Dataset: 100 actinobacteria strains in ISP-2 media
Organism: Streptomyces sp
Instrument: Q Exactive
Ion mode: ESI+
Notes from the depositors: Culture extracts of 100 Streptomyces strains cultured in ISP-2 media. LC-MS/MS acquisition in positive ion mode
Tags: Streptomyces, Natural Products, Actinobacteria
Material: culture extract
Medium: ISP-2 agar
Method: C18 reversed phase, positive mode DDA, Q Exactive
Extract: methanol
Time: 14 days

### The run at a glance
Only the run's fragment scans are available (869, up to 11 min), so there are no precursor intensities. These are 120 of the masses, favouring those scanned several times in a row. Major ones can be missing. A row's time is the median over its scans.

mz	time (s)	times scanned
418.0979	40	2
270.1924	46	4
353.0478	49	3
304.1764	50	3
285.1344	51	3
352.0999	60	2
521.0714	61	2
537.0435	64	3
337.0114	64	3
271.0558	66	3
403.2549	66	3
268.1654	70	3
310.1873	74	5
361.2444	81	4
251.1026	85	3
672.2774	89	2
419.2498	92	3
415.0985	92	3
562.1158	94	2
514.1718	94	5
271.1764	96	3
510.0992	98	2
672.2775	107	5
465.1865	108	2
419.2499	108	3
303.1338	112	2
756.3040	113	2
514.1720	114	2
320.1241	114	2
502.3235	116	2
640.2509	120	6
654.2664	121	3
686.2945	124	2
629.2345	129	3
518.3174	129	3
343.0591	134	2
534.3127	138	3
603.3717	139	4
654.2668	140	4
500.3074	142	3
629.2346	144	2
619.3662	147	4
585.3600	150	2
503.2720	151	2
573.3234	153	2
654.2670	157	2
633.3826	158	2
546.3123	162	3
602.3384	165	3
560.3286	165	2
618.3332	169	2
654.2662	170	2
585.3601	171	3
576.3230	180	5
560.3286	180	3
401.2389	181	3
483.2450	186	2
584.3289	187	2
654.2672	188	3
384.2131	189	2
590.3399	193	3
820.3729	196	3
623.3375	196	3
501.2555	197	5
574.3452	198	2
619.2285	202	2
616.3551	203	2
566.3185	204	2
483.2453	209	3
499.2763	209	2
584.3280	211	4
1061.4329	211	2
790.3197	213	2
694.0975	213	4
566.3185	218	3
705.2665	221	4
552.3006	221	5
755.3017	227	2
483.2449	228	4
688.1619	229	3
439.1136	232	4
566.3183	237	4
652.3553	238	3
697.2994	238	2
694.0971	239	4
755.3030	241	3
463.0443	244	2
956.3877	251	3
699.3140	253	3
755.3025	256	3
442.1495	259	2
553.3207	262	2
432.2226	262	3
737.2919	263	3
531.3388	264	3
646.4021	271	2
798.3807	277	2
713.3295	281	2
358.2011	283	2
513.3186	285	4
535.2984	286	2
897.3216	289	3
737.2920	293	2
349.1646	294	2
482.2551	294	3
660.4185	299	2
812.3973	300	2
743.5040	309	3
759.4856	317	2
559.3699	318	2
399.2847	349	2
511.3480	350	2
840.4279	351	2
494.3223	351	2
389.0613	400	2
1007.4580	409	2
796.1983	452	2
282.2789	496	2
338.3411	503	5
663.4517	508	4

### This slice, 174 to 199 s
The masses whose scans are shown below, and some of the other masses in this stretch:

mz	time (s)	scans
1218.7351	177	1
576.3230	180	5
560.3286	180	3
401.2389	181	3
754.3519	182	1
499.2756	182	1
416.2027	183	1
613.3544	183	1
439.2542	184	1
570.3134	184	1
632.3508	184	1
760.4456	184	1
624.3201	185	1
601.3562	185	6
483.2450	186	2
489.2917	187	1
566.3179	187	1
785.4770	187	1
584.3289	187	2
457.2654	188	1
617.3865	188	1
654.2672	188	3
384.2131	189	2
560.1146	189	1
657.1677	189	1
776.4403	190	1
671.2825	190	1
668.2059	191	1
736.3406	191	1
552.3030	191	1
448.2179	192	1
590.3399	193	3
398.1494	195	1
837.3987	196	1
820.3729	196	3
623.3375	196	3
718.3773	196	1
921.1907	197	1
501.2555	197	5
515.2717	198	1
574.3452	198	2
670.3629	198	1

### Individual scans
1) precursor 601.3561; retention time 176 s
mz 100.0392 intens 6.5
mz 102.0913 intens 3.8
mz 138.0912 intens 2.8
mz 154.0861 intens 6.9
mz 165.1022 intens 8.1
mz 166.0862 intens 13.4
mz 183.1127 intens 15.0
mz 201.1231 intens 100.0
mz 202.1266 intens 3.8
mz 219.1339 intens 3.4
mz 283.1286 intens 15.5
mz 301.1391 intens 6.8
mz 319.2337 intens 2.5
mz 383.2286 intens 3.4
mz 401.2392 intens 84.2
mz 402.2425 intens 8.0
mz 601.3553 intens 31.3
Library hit: deferrioxamine E; C27H48N6O9; [M+H]+; O=C1CCC(=O)N(O)CCCCCNC(=O)CCC(=O)N(O)CCCCCNC(=O)CCC(=O)N(O)CCCCCN1. Class: Macrolactams.
Annotated peaks: m/z 601.3553 C27H49N6O9+ (precursor); m/z 401.2392 C18H33N4O6+; m/z 319.2337 C14H31N4O4+; m/z 283.1286 C13H19N2O5+; m/z 219.1339 C9H19N2O4+; m/z 183.1127 C9H15N2O2+; m/z 166.0862 C9H12NO2+; m/z 165.1022 C9H13N2O+; m/z 154.0861 C8H12NO2+; m/z 138.0912 C8H12NO+; m/z 102.0913 C5H12NO+; m/z 100.0392 C4H6NO2+

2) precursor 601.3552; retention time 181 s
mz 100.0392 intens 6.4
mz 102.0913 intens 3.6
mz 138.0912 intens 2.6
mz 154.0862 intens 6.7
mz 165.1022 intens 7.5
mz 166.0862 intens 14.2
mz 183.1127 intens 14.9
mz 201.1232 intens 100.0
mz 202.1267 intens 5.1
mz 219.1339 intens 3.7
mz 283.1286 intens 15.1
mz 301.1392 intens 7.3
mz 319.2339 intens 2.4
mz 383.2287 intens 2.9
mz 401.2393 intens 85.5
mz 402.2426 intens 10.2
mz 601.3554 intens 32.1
Level 2: deferrioxamine E | C27H48N6O9 | [M+H]+ | O=C1CCC(=O)N(O)CCCCCNC(=O)CCC(=O)N(O)CCCCCNC(=O)CCC(=O)N(O)CCCCCN1. Belongs to Macrolactams.
Annotated peaks: m/z 601.3554 C27H49N6O9+ (precursor); m/z 401.2393 C18H33N4O6+; m/z 319.2339 C14H31N4O4+; m/z 219.1339 C9H19N2O4+; m/z 183.1127 C9H15N2O2+; m/z 166.0862 C9H12NO2+; m/z 165.1022 C9H13N2O+; m/z 154.0862 C8H12NO2+; m/z 138.0912 C8H12NO+; m/z 102.0913 C5H12NO+; m/z 100.0392 C4H6NO2+

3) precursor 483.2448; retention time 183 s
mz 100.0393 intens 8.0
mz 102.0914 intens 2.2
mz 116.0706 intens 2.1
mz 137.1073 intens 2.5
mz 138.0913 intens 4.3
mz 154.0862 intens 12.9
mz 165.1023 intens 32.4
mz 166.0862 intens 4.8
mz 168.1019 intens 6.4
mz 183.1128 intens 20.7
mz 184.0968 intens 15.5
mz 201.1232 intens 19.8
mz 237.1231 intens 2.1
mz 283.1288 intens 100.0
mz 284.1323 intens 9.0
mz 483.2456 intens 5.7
Ion formula probably C22H35N4O8+.
Annotated peaks: m/z 483.2456 C22H35N4O8+ (precursor); m/z 283.1288 C13H19N2O5+; m/z 184.0968 C9H14NO3+; m/z 183.1128 C9H15N2O2+; m/z 168.1019 C9H14NO2+; m/z 166.0862 C9H12NO2+; m/z 165.1023 C9H13N2O+; m/z 154.0862 C8H12NO2+; m/z 138.0913 C8H12NO+; m/z 100.0393 C4H6NO2+

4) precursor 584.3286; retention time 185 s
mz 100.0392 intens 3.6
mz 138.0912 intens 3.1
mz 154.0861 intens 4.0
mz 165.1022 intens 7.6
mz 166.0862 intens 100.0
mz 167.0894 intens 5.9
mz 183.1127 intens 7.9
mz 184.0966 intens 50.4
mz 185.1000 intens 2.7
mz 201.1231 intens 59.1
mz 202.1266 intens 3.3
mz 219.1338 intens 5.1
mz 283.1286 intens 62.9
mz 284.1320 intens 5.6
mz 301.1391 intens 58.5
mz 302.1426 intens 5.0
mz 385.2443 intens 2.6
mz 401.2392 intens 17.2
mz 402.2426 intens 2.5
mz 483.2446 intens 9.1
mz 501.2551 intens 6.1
Composition C27H46N5O9+; not identified further.
Annotated peaks: m/z 501.2551 C22H37N4O9+ loss of C5H9N; m/z 483.2446 C22H35N4O8+ loss of C5H11NO; m/z 401.2392 C18H33N4O6+ loss of C9H13NO3; m/z 301.1391 C13H21N2O6+; m/z 283.1286 C13H19N2O5+; m/z 219.1338 C9H19N2O4+; m/z 184.0966 C9H14NO3+; m/z 183.1127 C9H15N2O2+; m/z 166.0862 C9H12NO2+; m/z 165.1022 C9H13N2O+

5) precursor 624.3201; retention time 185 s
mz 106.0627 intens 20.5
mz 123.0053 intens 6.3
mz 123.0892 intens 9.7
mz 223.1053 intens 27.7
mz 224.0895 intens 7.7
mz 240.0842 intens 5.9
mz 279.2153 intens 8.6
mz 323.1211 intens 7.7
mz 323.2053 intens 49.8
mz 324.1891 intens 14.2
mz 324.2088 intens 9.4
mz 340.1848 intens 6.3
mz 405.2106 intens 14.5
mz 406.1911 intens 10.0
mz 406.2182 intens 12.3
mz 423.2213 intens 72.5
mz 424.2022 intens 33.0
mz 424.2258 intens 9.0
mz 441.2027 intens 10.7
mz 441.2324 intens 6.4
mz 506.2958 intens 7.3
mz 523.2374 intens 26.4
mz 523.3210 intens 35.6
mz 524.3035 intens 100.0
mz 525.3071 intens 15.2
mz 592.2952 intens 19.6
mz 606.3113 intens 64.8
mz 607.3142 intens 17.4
Ion C27H47N5NaO10+, likely [M+Na]+ of C27H47N5O10; structure open.
Candidates for C27H47N5O10 [M+Na]+, with the chance of each: O=C1CCC(=O)N(O)CCCCCNC(=O)CCC(=O)N(O)CCCCCOC(=O)CCC(=O)N(O)CCCCCN1: 0.46; other: 0.54
Annotated peaks: m/z 606.3113 C27H45N5NaO9+ loss of H2O; m/z 592.2952 C26H43N5NaO9+ loss of CH4O; m/z 524.3035 C23H43N5NaO7+ loss of C4H4O3; m/z 441.2027 C24H29N2O6+; m/z 340.1848 C14H27N3NaO5+; m/z 240.0842 C9H15NNaO5+; m/z 223.1053 C9H16N2NaO3+; m/z 123.0892 C5H12N2Na+; m/z 123.0053 C4H4NaO3+; m/z 106.0627 C5H9NNa+

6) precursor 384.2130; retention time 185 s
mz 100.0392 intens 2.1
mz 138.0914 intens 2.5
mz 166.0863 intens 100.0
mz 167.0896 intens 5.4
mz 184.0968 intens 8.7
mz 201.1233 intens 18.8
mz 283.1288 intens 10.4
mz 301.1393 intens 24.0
Ion formula probably C18H30N3O6+.
Annotated peaks: m/z 301.1393 C13H21N2O6+ loss of C5H9N; m/z 283.1288 C13H19N2O5+ loss of C5H11NO; m/z 184.0968 C9H14NO3+; m/z 166.0863 C9H12NO2+

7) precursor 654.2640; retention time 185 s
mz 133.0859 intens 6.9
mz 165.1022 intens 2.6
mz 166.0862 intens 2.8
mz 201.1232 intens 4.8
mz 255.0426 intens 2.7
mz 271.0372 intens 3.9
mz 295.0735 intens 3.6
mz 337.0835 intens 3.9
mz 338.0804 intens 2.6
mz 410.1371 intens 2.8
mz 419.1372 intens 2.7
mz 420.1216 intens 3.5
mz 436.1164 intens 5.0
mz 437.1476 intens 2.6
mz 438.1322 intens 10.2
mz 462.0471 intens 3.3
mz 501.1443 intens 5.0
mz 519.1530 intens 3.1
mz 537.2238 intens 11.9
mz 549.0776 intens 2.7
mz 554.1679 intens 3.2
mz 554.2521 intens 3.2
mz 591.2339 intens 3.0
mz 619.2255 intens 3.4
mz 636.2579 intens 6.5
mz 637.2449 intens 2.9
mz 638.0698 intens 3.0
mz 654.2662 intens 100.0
Neutral losses: H2O + NH3 to 619.2255.

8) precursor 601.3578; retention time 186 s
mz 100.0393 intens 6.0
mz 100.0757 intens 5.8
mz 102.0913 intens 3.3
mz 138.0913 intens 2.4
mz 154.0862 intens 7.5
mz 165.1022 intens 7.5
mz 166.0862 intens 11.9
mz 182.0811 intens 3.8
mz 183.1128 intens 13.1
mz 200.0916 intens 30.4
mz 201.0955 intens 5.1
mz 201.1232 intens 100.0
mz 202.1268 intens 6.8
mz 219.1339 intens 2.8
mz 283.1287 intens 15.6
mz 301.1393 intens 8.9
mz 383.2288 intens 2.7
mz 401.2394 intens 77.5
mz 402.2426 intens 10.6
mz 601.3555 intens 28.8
Neutral formula C27H48N6O9 ([M+H]+); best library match deferrioxamine E, SMILES O=C1CCC(=O)N(O)CCCCCNC(=O)CCC(=O)N(O)CCCCCNC(=O)CCC(=O)N(O)CCCCCN1. (Phenylpropanoids and polyketides / Macrolactams).
Annotated peaks: m/z 601.3555 C27H49N6O9+ (precursor); m/z 401.2394 C18H33N4O6+; m/z 219.1339 C9H19N2O4+; m/z 183.1128 C9H15N2O2+; m/z 166.0862 C9H12NO2+; m/z 165.1022 C9H13N2O+; m/z 154.0862 C8H12NO2+; m/z 138.0913 C8H12NO+; m/z 102.0913 C5H12NO+; m/z 100.0393 C4H6NO2+

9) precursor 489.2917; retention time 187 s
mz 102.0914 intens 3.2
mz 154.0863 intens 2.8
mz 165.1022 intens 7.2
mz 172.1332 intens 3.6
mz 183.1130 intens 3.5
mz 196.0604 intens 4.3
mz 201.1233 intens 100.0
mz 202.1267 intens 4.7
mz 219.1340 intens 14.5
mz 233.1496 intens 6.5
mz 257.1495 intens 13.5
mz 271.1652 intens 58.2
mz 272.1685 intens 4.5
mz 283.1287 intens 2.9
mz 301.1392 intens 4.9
Ion C22H41N4O8+, likely [M+H]+ of C22H40N4O8; structure open. Likely class: Fatty Acyls.
Candidates for C22H40N4O8 [M+H]+, with the chance of each: CCCC(=O)N(O)CCCCCNC(=O)CCC(=O)N(O)CCCCCNC(=O)CCC(=O)O (in silico): 0.12; other: 0.88
Annotated peaks: m/z 301.1392 C13H21N2O6+ loss of C9H20N2O2; m/z 271.1652 C13H23N2O4+; m/z 257.1495 C12H21N2O4+; m/z 233.1496 C10H21N2O4+; m/z 219.1340 C9H19N2O4+; m/z 196.0604 C9H10NO4+; m/z 165.1022 C9H13N2O+

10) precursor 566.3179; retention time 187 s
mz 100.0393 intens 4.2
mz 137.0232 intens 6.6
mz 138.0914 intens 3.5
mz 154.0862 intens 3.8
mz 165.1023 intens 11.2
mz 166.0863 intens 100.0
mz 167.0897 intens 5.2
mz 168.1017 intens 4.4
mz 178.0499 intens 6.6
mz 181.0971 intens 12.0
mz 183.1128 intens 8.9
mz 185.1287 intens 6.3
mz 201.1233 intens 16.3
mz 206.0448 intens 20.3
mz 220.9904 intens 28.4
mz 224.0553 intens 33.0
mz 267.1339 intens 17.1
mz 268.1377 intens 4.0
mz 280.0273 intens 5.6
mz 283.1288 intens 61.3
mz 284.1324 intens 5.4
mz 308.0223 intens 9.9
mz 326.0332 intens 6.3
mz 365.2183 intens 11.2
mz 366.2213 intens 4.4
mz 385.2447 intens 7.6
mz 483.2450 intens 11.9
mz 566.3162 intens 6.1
Ion formula probably C27H44N5O8+. This ion alone may not settle the call.
Annotated peaks: m/z 566.3162 C27H44N5O8+ (precursor); m/z 483.2450 C22H35N4O8+ loss of C5H9N; m/z 385.2447 C18H33N4O5+ loss of C9H11NO3; m/z 283.1288 C13H19N2O5+; m/z 267.1339 C13H19N2O4+; m/z 224.0553 C10H10NO5+; m/z 220.9904 C4H3N3O8+•; m/z 206.0448 C10H8NO4+; m/z 185.1287 C9H17N2O2+; m/z 183.1128 C9H15N2O2+; m/z 181.0971 C9H13N2O2+; m/z 178.0499 C9H8NO3+; m/z 168.1017 C9H14NO2+; m/z 166.0863 C9H12NO2+; m/z 165.1023 C9H13N2O+; m/z 137.0232 C7H5O3+; m/z 100.0393 C4H6NO2+

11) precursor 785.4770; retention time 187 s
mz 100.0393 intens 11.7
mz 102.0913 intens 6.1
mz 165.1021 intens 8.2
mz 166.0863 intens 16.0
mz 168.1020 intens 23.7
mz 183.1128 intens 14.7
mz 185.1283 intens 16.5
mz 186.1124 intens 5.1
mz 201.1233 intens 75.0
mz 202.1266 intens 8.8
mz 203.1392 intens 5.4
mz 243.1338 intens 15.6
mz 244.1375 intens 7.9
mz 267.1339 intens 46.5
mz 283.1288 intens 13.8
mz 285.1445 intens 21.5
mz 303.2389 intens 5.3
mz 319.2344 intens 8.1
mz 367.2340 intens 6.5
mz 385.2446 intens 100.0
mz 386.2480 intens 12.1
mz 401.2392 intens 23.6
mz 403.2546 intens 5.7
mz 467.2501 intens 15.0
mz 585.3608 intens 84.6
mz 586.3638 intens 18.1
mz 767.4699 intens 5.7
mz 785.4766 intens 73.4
Ion C36H65N8O11+, likely [M+H]+ of C36H64N8O11; structure open. Likely class: Macrolactams.
Annotated peaks: m/z 785.4766 C36H65N8O11+ (precursor); m/z 767.4699 C36H63N8O10+ loss of H2O; m/z 303.2389 C14H31N4O3+; m/z 243.1338 C11H19N2O4+; m/z 203.1392 C9H19N2O3+; m/z 186.1124 C9H16NO3+; m/z 185.1283 C9H17N2O2+; m/z 183.1128 C9H15N2O2+; m/z 168.1020 C9H14NO2+; m/z 166.0863 C9H12NO2+; m/z 165.1021 C9H13N2O+; m/z 102.0913 C5H12NO+; m/z 100.0393 C4H6NO2+

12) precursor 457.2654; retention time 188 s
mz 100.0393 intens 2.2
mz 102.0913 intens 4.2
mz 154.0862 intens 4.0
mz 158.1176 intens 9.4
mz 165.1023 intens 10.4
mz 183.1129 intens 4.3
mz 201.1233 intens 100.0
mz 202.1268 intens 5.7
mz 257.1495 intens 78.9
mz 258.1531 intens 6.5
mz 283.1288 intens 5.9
Ion C21H37N4O7+, likely [M+H]+ of C21H36N4O7; structure open.
Candidates for C21H36N4O7 [M+H]+, with the chance of each: CCC(=O)N(O)CCCCCNC(=O)CCC(=O)N(O)CCCCCN1C(=O)CCC1=O (in silico): 0.15; other: 0.85
Annotated peaks: m/z 283.1288 C13H19N2O5+ loss of C8H18N2O2; m/z 257.1495 C12H21N2O4+; m/z 183.1129 C9H15N2O2+; m/z 165.1023 C9H13N2O+; m/z 158.1176 C8H16NO2+; m/z 154.0862 C8H12NO2+; m/z 102.0913 C5H12NO+

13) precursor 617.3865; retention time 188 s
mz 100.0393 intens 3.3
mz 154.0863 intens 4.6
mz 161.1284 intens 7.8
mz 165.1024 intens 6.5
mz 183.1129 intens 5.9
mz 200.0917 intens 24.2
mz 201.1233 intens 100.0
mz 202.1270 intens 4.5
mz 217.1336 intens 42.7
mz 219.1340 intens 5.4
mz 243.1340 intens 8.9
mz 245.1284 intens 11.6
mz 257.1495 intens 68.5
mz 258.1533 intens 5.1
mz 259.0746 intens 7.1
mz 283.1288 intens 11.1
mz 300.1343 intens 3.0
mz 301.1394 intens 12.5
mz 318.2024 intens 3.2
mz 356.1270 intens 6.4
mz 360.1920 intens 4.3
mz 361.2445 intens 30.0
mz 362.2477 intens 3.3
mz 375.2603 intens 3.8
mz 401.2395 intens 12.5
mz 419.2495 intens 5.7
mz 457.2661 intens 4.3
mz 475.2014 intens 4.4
Ion C28H53N6O9+, likely [M+H]+ of C28H52N6O9; structure open. Likely class: Fatty Acyls.
Annotated peaks: m/z 457.2661 C21H37N4O7+ loss of C7H16N2O2; m/z 419.2495 C18H35N4O7+ loss of C10H18N2O2; m/z 401.2395 C18H33N4O6+; m/z 361.2445 C16H33N4O5+; m/z 259.0746 C18H11O2+; m/z 245.1284 C14H17N2O2+; m/z 219.1340 C9H19N2O4+; m/z 217.1336 C13H17N2O+; m/z 200.0917 C9H14NO4+; m/z 183.1129 C9H15N2O2+; m/z 165.1024 C9H13N2O+; m/z 161.1284 C7H17N2O2+; m/z 154.0863 C8H12NO2+

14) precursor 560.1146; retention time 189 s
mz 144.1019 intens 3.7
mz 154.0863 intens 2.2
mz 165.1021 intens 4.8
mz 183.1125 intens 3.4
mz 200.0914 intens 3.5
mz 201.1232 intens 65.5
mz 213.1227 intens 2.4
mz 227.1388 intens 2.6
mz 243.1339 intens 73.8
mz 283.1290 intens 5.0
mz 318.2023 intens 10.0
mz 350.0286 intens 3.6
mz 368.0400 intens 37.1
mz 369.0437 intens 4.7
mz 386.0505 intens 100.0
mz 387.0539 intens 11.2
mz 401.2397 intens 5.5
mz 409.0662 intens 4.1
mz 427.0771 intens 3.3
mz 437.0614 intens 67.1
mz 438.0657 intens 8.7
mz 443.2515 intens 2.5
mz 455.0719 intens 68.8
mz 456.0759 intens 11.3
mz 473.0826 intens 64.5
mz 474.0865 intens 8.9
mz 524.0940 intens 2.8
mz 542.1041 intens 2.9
Tentative formulas, best first: C24H22N3O13+, score 0.12.

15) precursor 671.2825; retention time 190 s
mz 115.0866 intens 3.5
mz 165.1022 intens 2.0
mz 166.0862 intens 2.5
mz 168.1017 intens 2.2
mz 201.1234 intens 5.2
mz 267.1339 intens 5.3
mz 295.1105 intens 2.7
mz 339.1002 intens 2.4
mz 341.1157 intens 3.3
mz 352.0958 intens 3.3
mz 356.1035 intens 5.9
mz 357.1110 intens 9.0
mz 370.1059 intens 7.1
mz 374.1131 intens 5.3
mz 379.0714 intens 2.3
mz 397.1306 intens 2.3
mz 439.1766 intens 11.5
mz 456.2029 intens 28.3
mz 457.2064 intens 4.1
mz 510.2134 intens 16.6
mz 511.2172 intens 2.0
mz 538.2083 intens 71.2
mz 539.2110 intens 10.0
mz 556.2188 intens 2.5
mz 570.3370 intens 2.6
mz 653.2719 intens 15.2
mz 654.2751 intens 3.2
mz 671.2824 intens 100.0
Neutral losses: H2O to 653.2719. Tentative formulas, best first: C34H43N2O12+, score 0.17.

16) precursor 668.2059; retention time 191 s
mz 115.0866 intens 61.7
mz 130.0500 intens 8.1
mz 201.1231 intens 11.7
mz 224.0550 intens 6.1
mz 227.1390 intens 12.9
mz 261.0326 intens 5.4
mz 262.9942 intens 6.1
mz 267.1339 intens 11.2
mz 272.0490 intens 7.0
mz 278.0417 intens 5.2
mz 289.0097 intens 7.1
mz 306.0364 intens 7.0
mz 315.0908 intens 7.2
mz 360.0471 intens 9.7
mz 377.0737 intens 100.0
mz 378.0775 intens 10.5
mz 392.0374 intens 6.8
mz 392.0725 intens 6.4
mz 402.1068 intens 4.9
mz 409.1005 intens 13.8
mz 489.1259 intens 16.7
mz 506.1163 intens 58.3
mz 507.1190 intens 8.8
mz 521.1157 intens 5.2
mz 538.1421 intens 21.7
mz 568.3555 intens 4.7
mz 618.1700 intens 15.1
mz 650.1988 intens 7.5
Fragments with one fitting formula: 130.0500 C5H8NO3+, 115.0866 C5H11N2O+. Tentative formulas, best first: C30H35N3NaO13+, score 0.11.

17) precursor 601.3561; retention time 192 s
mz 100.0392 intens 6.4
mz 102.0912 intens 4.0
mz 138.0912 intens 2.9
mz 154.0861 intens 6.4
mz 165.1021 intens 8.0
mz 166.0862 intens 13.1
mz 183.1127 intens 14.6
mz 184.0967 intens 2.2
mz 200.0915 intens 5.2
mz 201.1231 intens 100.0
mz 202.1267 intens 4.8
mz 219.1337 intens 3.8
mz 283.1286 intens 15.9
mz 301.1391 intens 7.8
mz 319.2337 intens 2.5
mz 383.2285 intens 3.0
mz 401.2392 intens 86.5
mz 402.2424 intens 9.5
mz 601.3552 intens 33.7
[M+H]+, C27H48N6O9, O=C1CCC(=O)N(O)CCCCCNC(=O)CCC(=O)N(O)CCCCCNC(=O)CCC(=O)N(O)CCCCCN1, deferrioxamine E [level 2]. (Phenylpropanoids and polyketides > Macrolactams).
Annotated peaks: m/z 601.3552 C27H49N6O9+ (precursor); m/z 401.2392 C18H33N4O6+; m/z 319.2337 C14H31N4O4+; m/z 283.1286 C13H19N2O5+; m/z 219.1337 C9H19N2O4+; m/z 183.1127 C9H15N2O2+; m/z 166.0862 C9H12NO2+; m/z 165.1021 C9H13N2O+; m/z 154.0861 C8H12NO2+; m/z 138.0912 C8H12NO+; m/z 102.0912 C5H12NO+; m/z 100.0392 C4H6NO2+

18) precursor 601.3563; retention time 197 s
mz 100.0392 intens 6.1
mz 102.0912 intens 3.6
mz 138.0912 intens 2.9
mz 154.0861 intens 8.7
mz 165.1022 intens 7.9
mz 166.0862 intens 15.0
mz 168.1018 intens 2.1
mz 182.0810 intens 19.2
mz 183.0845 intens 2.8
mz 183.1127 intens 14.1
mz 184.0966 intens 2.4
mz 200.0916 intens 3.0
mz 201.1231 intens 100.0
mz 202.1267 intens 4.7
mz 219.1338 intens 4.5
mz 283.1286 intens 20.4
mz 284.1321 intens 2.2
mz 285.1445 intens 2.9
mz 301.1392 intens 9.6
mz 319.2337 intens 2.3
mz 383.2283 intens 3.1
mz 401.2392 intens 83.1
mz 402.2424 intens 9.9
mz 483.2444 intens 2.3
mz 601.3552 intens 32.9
C27H48N6O9, seen as [M+H]+. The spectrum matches deferrioxamine E, C1CCCCNC(=O)CCC(=O)N(O)CCCCCNC(=O)CCC(=O)N(O)CCCCCNC(=O)CCC(=O)N1O (MSI level 2). Class: Phenylpropanoids and polyketides / Macrolactams.
Annotated peaks: m/z 601.3552 C27H49N6O9+ (precursor); m/z 483.2444 C22H35N4O8+ loss of C5H14N2O; m/z 401.2392 C18H33N4O6+; m/z 319.2337 C14H31N4O4+; m/z 283.1286 C13H19N2O5+; m/z 219.1338 C9H19N2O4+; m/z 183.1127 C9H15N2O2+; m/z 168.1018 C9H14NO2+; m/z 166.0862 C9H12NO2+; m/z 165.1022 C9H13N2O+; m/z 154.0861 C8H12NO2+; m/z 138.0912 C8H12NO+; m/z 102.0912 C5H12NO+; m/z 100.0392 C4H6NO2+

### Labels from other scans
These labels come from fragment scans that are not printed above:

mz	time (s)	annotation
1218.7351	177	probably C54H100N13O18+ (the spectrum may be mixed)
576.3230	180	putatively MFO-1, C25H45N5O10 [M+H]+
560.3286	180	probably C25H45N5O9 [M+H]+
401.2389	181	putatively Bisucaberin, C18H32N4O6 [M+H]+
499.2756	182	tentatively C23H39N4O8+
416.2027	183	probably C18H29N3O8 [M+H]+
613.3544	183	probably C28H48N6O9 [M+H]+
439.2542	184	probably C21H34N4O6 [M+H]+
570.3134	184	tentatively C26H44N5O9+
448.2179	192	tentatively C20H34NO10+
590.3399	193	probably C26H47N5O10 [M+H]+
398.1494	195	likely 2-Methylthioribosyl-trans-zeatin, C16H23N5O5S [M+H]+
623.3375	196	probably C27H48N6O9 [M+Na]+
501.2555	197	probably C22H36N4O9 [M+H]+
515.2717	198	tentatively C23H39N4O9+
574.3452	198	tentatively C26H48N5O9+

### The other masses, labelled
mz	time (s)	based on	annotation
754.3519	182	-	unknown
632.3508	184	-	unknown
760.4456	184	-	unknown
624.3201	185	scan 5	probably C27H47N5O10 [M+Na]+
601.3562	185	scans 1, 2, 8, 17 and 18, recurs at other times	putatively deferrioxamine E, C27H48N6O9 [M+H]+ (perhaps background, or a peak's tail)
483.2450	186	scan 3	tentatively C22H35N4O8+
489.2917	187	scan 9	probably C22H40N4O8 [M+H]+
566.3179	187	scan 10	tentatively C27H44N5O8+
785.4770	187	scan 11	probably C36H64N8O11 [M+H]+
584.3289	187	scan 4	C27H46N5O9+
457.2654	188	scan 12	probably C21H36N4O7 [M+H]+
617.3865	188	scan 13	probably C28H52N6O9 [M+H]+
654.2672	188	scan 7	unknown
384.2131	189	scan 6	tentatively C18H30N3O6+
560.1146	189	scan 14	unknown
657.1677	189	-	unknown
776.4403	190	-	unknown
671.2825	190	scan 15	unknown
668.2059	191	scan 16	unknown
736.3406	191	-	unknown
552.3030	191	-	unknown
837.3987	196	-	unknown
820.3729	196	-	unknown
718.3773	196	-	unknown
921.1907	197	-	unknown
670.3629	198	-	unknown